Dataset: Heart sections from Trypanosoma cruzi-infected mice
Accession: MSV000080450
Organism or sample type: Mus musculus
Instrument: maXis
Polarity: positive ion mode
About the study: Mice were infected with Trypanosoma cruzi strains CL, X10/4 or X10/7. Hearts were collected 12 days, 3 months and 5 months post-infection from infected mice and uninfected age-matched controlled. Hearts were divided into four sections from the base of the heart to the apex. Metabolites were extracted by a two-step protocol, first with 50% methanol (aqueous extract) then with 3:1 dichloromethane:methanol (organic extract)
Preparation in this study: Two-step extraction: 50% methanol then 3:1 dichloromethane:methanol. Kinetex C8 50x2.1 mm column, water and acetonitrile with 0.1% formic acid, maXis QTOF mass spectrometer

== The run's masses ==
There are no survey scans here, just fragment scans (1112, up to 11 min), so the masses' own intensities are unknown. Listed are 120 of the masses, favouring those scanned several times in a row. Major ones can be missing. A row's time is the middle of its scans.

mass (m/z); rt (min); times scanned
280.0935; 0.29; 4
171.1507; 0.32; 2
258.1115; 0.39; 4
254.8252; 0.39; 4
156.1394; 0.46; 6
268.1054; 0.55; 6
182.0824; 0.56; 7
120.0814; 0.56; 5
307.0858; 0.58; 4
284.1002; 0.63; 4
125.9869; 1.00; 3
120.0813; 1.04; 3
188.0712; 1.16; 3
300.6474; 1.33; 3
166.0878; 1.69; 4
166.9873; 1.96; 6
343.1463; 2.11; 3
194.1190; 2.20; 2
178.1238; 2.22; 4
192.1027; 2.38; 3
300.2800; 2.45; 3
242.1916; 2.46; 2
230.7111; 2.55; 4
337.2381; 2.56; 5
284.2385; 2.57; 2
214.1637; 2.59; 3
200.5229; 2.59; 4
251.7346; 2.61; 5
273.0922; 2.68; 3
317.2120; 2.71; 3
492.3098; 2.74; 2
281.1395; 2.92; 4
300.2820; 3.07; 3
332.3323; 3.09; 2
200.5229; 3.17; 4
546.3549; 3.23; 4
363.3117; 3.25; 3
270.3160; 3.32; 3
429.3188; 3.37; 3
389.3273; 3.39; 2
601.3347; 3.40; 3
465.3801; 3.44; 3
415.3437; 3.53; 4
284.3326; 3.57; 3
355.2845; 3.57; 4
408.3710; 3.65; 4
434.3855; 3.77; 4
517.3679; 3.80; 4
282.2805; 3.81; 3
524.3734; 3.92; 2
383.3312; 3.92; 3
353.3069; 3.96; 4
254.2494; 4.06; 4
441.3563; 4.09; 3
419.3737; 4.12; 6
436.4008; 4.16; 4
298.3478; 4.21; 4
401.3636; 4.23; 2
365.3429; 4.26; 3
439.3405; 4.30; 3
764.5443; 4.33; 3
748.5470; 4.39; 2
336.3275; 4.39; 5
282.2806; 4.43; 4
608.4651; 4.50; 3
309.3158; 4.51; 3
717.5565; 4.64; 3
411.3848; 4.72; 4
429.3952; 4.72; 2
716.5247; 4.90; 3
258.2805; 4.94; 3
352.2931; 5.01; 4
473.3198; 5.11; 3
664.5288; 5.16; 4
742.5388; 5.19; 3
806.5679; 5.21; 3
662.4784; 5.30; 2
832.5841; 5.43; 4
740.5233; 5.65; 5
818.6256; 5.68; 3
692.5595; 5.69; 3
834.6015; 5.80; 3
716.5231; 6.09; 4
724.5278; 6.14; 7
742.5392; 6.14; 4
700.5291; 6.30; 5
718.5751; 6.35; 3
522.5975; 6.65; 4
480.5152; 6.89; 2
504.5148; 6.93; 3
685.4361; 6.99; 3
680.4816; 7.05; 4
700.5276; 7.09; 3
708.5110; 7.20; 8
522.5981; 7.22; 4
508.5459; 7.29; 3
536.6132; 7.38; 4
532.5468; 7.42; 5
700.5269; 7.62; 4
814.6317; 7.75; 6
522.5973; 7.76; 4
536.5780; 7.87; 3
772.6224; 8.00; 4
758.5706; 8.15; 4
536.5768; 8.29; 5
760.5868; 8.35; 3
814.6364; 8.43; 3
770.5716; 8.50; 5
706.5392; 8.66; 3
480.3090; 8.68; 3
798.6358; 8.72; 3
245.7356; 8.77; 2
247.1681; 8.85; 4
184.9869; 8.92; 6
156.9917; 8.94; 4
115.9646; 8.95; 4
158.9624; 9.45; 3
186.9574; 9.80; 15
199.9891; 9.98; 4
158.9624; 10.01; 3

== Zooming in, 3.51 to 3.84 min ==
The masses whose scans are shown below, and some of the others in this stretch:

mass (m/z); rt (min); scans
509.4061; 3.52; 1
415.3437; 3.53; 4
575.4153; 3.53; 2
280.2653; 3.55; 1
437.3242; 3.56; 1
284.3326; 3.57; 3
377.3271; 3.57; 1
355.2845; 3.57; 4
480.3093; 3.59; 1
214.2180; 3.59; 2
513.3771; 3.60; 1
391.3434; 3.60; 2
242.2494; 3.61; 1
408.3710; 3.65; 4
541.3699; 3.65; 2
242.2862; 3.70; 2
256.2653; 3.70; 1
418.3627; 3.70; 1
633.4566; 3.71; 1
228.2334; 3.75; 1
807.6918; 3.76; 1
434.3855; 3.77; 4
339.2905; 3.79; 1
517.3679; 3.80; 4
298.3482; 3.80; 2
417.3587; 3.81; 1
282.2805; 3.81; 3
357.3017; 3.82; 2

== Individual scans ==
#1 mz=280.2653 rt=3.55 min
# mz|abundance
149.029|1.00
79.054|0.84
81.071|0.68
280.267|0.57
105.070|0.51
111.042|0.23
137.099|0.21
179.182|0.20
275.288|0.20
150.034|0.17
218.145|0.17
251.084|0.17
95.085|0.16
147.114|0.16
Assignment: Ion formula C18H34NO+; adduct and structure open. A better scan would help confirm this. Some main peaks are unassigned, so the spectrum may be mixed.

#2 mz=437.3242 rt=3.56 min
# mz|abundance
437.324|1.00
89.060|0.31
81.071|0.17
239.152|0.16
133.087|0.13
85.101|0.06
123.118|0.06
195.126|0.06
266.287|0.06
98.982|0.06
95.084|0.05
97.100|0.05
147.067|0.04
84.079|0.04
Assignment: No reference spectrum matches. Formula: undetermined. By mass alone: 123.118 C9H15+, 97.100 C7H13+, 89.060 C4H9O2+, 85.101 C6H13+, 84.079 C5H10N+, 81.071 C6H9+. Commonly read as 89.060 (polyethylene glycol unit), though other structures fit.

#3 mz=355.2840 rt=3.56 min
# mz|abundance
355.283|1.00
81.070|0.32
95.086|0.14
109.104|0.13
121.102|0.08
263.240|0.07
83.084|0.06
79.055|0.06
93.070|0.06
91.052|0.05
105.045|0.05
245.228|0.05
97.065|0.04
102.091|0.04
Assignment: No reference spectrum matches. Formula: undetermined. By mass alone: 121.102 C9H13+, 93.070 C7H9+, 79.055 C6H7+.

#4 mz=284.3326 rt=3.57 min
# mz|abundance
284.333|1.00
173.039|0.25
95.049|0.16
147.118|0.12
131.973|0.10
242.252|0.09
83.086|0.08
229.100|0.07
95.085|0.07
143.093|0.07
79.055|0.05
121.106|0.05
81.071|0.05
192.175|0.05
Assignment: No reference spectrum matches. Formula: undetermined. By mass alone: 83.086 C6H11+, 81.071 C6H9+, 79.055 C6H7+.

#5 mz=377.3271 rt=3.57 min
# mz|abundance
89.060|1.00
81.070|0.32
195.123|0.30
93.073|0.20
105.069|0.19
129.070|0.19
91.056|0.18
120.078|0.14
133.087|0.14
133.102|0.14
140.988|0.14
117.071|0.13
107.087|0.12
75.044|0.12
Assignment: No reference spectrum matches. Tentative formulas, best first: C21H45O5+ 0.20. By mass alone: 133.102 C10H13+, 107.087 C8H11+, 89.060 C4H9O2+, 75.044 C3H7O2+. Commonly read as 89.060 (polyethylene glycol unit), though other structures fit.

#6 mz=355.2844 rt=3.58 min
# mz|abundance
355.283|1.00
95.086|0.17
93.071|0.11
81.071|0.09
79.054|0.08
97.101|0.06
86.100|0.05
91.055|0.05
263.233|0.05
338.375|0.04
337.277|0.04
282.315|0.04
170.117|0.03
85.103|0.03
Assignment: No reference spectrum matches. Formula: undetermined. Mass differences fit H2O to 337.277. By mass alone: 97.101 C7H13+, 93.071 C7H9+, 91.055 C7H7+, 85.103 C6H13+, 81.071 C6H9+. Commonly read as 91.055 (benzyl or tropylium), though other structures fit.

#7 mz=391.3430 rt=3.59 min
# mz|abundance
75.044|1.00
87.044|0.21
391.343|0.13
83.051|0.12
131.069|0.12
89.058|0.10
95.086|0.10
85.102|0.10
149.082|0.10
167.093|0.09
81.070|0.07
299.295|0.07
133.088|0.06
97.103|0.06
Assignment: [M+H]+ of C22H46O5; a weak lead is 3-(3-hexadecoxy-2-hydroxypropoxy)propane-1,2-diol, CCCCCCCCCCCCCCCCOCC(O)COCC(O)CO or something close to it. Class: Glycerolipids.
Annotated peaks:
m/z 391.343 precursor
m/z 299.295 C19H39O2+ loss of C3H8O3
m/z 167.093 C6H15O5+
m/z 149.082 C6H13O4+
m/z 131.069 C6H11O3+
m/z 97.103 C7H13+
m/z 95.086 C7H11+
m/z 87.044 C4H7O2+
m/z 85.102 C6H13+
m/z 83.051 C5H7O+
m/z 81.070 C6H9+
m/z 75.044 C3H7O2+
Chance of each structure for C22H46O5 [M+H]+:
3-(3-hexadecoxy-2-hydroxypropoxy)propane-1,2-diol, CCCCCCCCCCCCCCCCOCC(O)COCC(O)CO (0.28)
CC(C)CCCC(C)CCCC(C)CCCOCC(O)COCC(O)CO (0.18)
none of these (0.54)

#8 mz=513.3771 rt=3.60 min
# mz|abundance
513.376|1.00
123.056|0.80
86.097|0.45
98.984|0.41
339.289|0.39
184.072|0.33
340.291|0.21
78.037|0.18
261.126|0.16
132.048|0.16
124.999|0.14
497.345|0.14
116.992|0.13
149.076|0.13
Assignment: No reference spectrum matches. Formula: undetermined. By mass alone: 86.097 C5H12N+.

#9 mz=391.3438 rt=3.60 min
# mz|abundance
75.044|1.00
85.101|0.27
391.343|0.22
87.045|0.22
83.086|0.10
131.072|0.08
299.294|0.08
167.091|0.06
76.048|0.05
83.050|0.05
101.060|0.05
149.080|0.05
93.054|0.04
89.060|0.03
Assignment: [M+H]+ of C22H46O5; a weak lead is 3-(3-hexadecoxy-2-hydroxypropoxy)propane-1,2-diol, CCCCCCCCCCCCCCCCOCC(O)COCC(O)CO or something close to it. Class: Glycerolipids.
Annotated peaks:
m/z 391.343 precursor
m/z 299.294 C19H39O2+ loss of C3H8O3
m/z 167.091 C6H15O5+
m/z 149.080 C6H13O4+
m/z 131.072 C6H11O3+
m/z 101.060 C5H9O2+
m/z 93.054 C3H9O3+
m/z 87.045 C4H7O2+
m/z 85.101 C6H13+
m/z 83.086 C6H11+
m/z 83.050 C5H7O+
m/z 75.044 C3H7O2+
Chance of each structure for C22H46O5 [M+H]+:
3-(3-hexadecoxy-2-hydroxypropoxy)propane-1,2-diol, CCCCCCCCCCCCCCCCOCC(O)COCC(O)CO (0.28)
CC(C)CCCC(C)CCCC(C)CCCOCC(O)COCC(O)CO (0.18)
none of these (0.54)

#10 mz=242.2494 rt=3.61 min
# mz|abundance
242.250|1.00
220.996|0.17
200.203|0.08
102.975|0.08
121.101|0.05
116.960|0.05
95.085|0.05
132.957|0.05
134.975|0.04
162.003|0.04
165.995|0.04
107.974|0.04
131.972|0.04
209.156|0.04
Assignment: Tentative composition C15H32NO+. A better scan would help confirm this.

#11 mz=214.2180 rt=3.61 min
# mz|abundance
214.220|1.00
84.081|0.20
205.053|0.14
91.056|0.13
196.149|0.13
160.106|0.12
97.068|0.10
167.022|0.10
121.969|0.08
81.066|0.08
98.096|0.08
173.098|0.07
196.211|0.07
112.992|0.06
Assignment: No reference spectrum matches. Formula: undetermined. By mass alone: 98.096 C6H12N+, 84.081 C5H10N+. Commonly read as 84.081 (lysine or pipecolate immonium), though other structures fit.

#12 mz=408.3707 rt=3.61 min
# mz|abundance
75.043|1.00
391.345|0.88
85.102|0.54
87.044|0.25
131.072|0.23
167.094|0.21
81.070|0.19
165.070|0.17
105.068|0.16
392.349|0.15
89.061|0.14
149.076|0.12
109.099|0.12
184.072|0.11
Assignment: Elutes with scan 7, and the two masses fit one molecule, C22H46O5, as [M+H]+ there and [M+NH4]+ here. The ion is then C22H50NO5+.
Annotated peaks:
m/z 391.345 C22H47O5+ loss of NH3
m/z 167.094 C6H15O5+
m/z 87.044 C4H7O2+
m/z 85.102 C6H13+
m/z 81.070 C6H9+
m/z 75.043 C3H7O2+

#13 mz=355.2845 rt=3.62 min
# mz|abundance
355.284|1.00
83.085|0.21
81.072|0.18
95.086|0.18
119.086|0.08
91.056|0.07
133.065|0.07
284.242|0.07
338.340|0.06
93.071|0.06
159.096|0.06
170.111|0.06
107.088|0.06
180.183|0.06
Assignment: Tentative composition C21H39O4+.
Annotated peaks:
m/z 355.284 precursor
m/z 133.065 C9H9O+
m/z 119.086 C9H11+
m/z 95.086 C7H11+
m/z 93.071 C7H9+
m/z 91.056 C7H7+
m/z 83.085 C6H11+

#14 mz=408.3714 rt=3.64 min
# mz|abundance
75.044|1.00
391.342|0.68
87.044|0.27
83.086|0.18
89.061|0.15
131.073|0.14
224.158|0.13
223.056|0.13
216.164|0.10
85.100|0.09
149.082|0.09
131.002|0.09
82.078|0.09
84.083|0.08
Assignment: Comes out with scan 7, and together they fit one molecule, C22H46O5, as [M+H]+ there and [M+NH4]+ here. Without that clue: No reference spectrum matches. Formula: undetermined. By mass alone: 89.061 C4H9O2+, 87.044 C4H7O2+, 85.100 C6H13+, 83.086 C6H11+, 75.044 C3H7O2+. Commonly read as 89.061 (polyethylene glycol unit), though other structures fit.

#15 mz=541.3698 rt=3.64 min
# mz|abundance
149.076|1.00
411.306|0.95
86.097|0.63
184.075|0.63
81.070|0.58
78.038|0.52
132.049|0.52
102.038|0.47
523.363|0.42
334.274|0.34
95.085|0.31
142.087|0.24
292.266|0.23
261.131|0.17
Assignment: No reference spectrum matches. Tentative formulas, best first: C29H53N2O5S+ 0.18. Mass differences fit H2O to 523.363. By mass alone: 86.097 C5H12N+.

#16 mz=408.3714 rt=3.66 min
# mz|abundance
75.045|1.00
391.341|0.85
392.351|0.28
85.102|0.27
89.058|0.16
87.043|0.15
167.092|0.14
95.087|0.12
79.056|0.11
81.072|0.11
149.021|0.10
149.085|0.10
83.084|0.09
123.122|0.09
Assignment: Comes out with scan 7, and together they fit one molecule, C22H46O5, as [M+H]+ there and [M+NH4]+ here. From this scan alone: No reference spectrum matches. Formula: undetermined. By mass alone: 95.087 C7H11+, 87.043 C4H7O2+, 85.102 C6H13+, 79.056 C6H7+, 75.045 C3H7O2+.

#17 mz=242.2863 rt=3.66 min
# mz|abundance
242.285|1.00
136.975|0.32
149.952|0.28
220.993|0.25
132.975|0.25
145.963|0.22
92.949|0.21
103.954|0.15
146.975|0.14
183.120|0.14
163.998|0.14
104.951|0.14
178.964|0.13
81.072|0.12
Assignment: Tentative composition C16H36N+. A better scan would help confirm this.

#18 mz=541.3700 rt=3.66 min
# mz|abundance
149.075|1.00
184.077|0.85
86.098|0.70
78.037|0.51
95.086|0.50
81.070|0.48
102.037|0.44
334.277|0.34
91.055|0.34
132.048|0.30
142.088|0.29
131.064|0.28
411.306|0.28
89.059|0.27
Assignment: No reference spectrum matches. Tentative formulas, best first: C29H53N2O5S+ 0.28. By mass alone: 91.055 C7H7+, 89.059 C4H9O2+, 86.098 C5H12N+, 81.070 C6H9+. Commonly read as 91.055 (benzyl or tropylium), 89.059 (polyethylene glycol unit), 86.098 (leucine or isoleucine immonium), though other structures fit.

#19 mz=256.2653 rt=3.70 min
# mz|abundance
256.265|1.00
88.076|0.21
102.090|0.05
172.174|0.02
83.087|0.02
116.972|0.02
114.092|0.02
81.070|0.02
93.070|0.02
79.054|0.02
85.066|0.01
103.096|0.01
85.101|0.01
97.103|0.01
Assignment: Tentative composition C16H34NO+. Class: Fatty Acyls. May be an in-source fragment.
Annotated peaks:
m/z 256.265 precursor
m/z 114.092 C6H12NO+ loss of C10H22
m/z 102.090 C5H12NO+ loss of C11H22
m/z 97.103 C7H13+ loss of C9H21NO
m/z 93.070 C7H9+
m/z 88.076 C4H10NO+ loss of C12H24
m/z 85.101 C6H13+ loss of C10H21NO
m/z 85.066 C5H9O+ loss of C11H25N
m/z 83.087 C6H11+ loss of C10H23NO
m/z 81.070 C6H9+
m/z 79.054 C6H7+

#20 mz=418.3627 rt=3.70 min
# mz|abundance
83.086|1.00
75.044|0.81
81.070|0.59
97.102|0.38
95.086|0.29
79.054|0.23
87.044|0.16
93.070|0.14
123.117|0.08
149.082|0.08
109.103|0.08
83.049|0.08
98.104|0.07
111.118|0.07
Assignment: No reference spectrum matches. Formula: undetermined. By mass alone: 111.118 C8H15+, 109.103 C8H13+, 97.102 C7H13+, 95.086 C7H11+, 87.044 C4H7O2+, 83.086 C6H11+, 81.070 C6H9+, 75.044 C3H7O2+.

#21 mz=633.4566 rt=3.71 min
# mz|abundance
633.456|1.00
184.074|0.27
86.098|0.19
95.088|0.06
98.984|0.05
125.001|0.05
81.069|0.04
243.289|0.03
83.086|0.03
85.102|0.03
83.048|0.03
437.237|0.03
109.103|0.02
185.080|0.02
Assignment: A weak lead: LPC 25:3 or its isomer PC O-25:3, C33H62NO7P, [M+NH4]+. A better scan would help confirm this.
Annotated peaks:
m/z 633.456 precursor
m/z 98.984 H4O4P+
m/z 86.098 C5H12N+
m/z 85.102 C6H13+
m/z 83.086 C6H11+
m/z 83.048 C5H7O+
m/z 81.069 C6H9+

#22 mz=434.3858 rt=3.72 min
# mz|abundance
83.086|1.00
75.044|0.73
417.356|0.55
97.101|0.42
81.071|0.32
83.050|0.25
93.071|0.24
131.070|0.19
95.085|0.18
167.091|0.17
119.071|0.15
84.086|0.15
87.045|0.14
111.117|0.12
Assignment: Tentative composition C24H52NO5+. Another ion of the same compound would help confirm this.
Annotated peaks:
m/z 417.356 C24H49O5+ loss of NH3
m/z 167.091 C6H15O5+
m/z 131.070 C6H11O3+
m/z 119.071 C5H11O3+
m/z 111.117 C8H15+
m/z 97.101 C7H13+
m/z 95.085 C7H11+
m/z 93.071 C7H9+
m/z 87.045 C4H7O2+
m/z 83.086 C6H11+
m/z 83.050 C5H7O+
m/z 81.071 C6H9+
m/z 75.044 C3H7O2+

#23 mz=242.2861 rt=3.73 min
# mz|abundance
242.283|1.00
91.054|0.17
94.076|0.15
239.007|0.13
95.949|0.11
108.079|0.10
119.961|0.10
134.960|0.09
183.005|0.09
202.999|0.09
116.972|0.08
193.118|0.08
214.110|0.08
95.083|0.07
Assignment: Tentative composition C16H36N+. A better scan would help confirm this.

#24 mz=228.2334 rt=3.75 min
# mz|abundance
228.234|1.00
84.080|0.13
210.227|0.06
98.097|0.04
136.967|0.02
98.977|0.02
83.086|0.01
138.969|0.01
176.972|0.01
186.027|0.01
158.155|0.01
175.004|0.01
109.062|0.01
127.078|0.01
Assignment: Tentative composition C14H30NO+.
Annotated peaks:
m/z 228.234 precursor
m/z 158.155 C9H20NO+ loss of C5H10
m/z 98.097 C6H12N+ loss of C8H18O
m/z 84.080 C5H10N+ loss of C9H20O
m/z 83.086 C6H11+ loss of C8H19NO

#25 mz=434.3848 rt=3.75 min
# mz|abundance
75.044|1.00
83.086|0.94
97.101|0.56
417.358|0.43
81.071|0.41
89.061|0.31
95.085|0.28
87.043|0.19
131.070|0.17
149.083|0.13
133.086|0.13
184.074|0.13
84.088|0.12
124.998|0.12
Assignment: Tentative composition C24H52NO5+. Another ion of the same compound would help confirm this.
Annotated peaks:
m/z 417.358 C24H49O5+ loss of NH3
m/z 149.083 C6H13O4+
m/z 131.070 C6H11O3+
m/z 97.101 C7H13+
m/z 95.085 C7H11+
m/z 87.043 C4H7O2+
m/z 83.086 C6H11+
m/z 81.071 C6H9+
m/z 75.044 C3H7O2+

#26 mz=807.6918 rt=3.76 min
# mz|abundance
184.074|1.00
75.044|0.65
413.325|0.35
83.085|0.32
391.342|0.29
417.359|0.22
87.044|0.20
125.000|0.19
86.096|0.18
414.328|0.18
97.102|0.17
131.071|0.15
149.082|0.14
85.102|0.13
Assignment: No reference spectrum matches. Formula: undetermined. By mass alone: 97.102 C7H13+, 87.044 C4H7O2+, 86.096 C5H12N+, 85.102 C6H13+, 83.085 C6H11+, 75.044 C3H7O2+.

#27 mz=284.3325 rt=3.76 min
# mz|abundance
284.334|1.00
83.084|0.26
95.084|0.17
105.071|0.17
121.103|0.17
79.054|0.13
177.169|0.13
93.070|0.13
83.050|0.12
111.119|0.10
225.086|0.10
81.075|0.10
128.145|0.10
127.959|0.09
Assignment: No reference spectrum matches. Formula: undetermined. By mass alone: 128.145 C8H18N+.

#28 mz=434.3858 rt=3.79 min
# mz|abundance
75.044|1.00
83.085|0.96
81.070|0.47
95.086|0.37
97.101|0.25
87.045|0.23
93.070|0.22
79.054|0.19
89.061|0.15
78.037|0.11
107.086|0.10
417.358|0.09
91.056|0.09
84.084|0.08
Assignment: Tentative composition C24H52NO5+. Another ion of the same compound would help confirm this.
Annotated peaks:
m/z 417.358 C24H49O5+ loss of NH3
m/z 107.086 C8H11+
m/z 97.101 C7H13+
m/z 95.086 C7H11+
m/z 93.070 C7H9+
m/z 91.056 C7H7+
m/z 87.045 C4H7O2+
m/z 83.085 C6H11+
m/z 81.070 C6H9+
m/z 79.054 C6H7+
m/z 75.044 C3H7O2+

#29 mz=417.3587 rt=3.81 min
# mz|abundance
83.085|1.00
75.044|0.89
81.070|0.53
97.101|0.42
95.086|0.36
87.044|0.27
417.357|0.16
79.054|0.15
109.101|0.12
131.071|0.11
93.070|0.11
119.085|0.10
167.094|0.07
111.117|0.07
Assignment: [M+H]+ of C24H48O5; a weak lead is CCCCCCCCC=CCCCCCCCCOCC(O)COCC(O)CO or something close to it.
Annotated peaks:
m/z 417.357 precursor
m/z 131.071 C6H11O3+
m/z 119.085 C9H11+
m/z 111.117 C8H15+
m/z 109.101 C8H13+
m/z 97.101 C7H13+
m/z 95.086 C7H11+
m/z 93.070 C7H9+
m/z 87.044 C4H7O2+
m/z 83.085 C6H11+
m/z 81.070 C6H9+
m/z 79.054 C6H7+
m/z 75.044 C3H7O2+

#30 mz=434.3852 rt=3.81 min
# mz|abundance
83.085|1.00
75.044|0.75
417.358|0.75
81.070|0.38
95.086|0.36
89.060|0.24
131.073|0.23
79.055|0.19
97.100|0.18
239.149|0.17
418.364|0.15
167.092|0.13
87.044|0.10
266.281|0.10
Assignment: Elutes with scan 29, and the two masses fit one molecule, C24H48O5, as [M+H]+ there and [M+NH4]+ here. The ion is then C24H52NO5+.
Annotated peaks:
m/z 417.358 C24H49O5+ loss of NH3
m/z 167.092 C6H15O5+
m/z 97.100 C7H13+
m/z 95.086 C7H11+
m/z 87.044 C4H7O2+
m/z 83.085 C6H11+
m/z 81.070 C6H9+
m/z 79.055 C6H7+
m/z 75.044 C3H7O2+

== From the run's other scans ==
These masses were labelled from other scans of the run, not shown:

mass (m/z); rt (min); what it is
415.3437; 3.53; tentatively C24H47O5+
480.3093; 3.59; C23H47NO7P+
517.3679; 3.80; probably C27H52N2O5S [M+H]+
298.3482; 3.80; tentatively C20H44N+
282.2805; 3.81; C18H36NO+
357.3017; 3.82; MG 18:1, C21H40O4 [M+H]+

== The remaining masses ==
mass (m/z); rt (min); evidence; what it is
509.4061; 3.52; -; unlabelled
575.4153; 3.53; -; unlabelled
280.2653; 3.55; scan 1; probably C18H34NO+ (the spectrum may be mixed)
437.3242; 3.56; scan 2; unlabelled
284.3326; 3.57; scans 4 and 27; unlabelled
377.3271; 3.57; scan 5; unlabelled
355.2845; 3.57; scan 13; tentatively C21H39O4+
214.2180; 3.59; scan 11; unlabelled
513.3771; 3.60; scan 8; unlabelled
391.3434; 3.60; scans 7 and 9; tentatively 3-(3-hexadecoxy-2-hydroxypropoxy)propane-1,2-diol or an isomer, C22H46O5 [M+H]+, usually a lab contaminant
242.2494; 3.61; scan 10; tentatively C15H32NO+
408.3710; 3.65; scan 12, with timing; probably [M+NH4]+ of the molecule that gives 391.3434 (C22H46O5), usually a lab contaminant
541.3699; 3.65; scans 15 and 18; unlabelled
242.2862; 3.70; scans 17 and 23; tentatively C16H36N+
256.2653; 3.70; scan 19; tentatively C16H34NO+
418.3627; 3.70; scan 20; unlabelled
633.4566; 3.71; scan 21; tentatively LPC 25:3 or its isomer PC O-25:3, C33H62NO7P [M+NH4]+
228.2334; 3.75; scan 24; tentatively C14H30NO+
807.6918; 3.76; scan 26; unlabelled
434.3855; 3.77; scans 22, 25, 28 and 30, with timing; probably [M+NH4]+ of the molecule that gives 417.3587 (tentatively CCCCCCCCC=CCCCCCCCCOCC(O)COCC(O)CO or an isomer), usually a lab contaminant
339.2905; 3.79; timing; probably [M+H-H2O]+ of the molecule that gives 357.3017 (MG 18:1)
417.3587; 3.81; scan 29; tentatively CCCCCCCCC=CCCCCCCCCOCC(O)COCC(O)CO or an isomer, C24H48O5 [M+H]+, usually a lab contaminant

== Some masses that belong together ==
- At 3.60 min, 2 masses probably come from one molecule, tentatively 3-(3-hexadecoxy-2-hydroxypropoxy)propane-1,2-diol or an isomer (C22H46O5), usually a lab contaminant: 391.3434 [M+H]+ and 408.3710 [M+NH4]+.
- At 3.81 min, 2 masses probably come from one molecule, tentatively CCCCCCCCC=CCCCCCCCCOCC(O)COCC(O)CO or an isomer (C24H48O5), usually a lab contaminant: 417.3587 [M+H]+ and 434.3855 [M+NH4]+.
- At 3.82 min, 2 masses probably come from one molecule, MG 18:1 (C21H40O4): 357.3017 [M+H]+ and 339.2905 [M+H-H2O]+.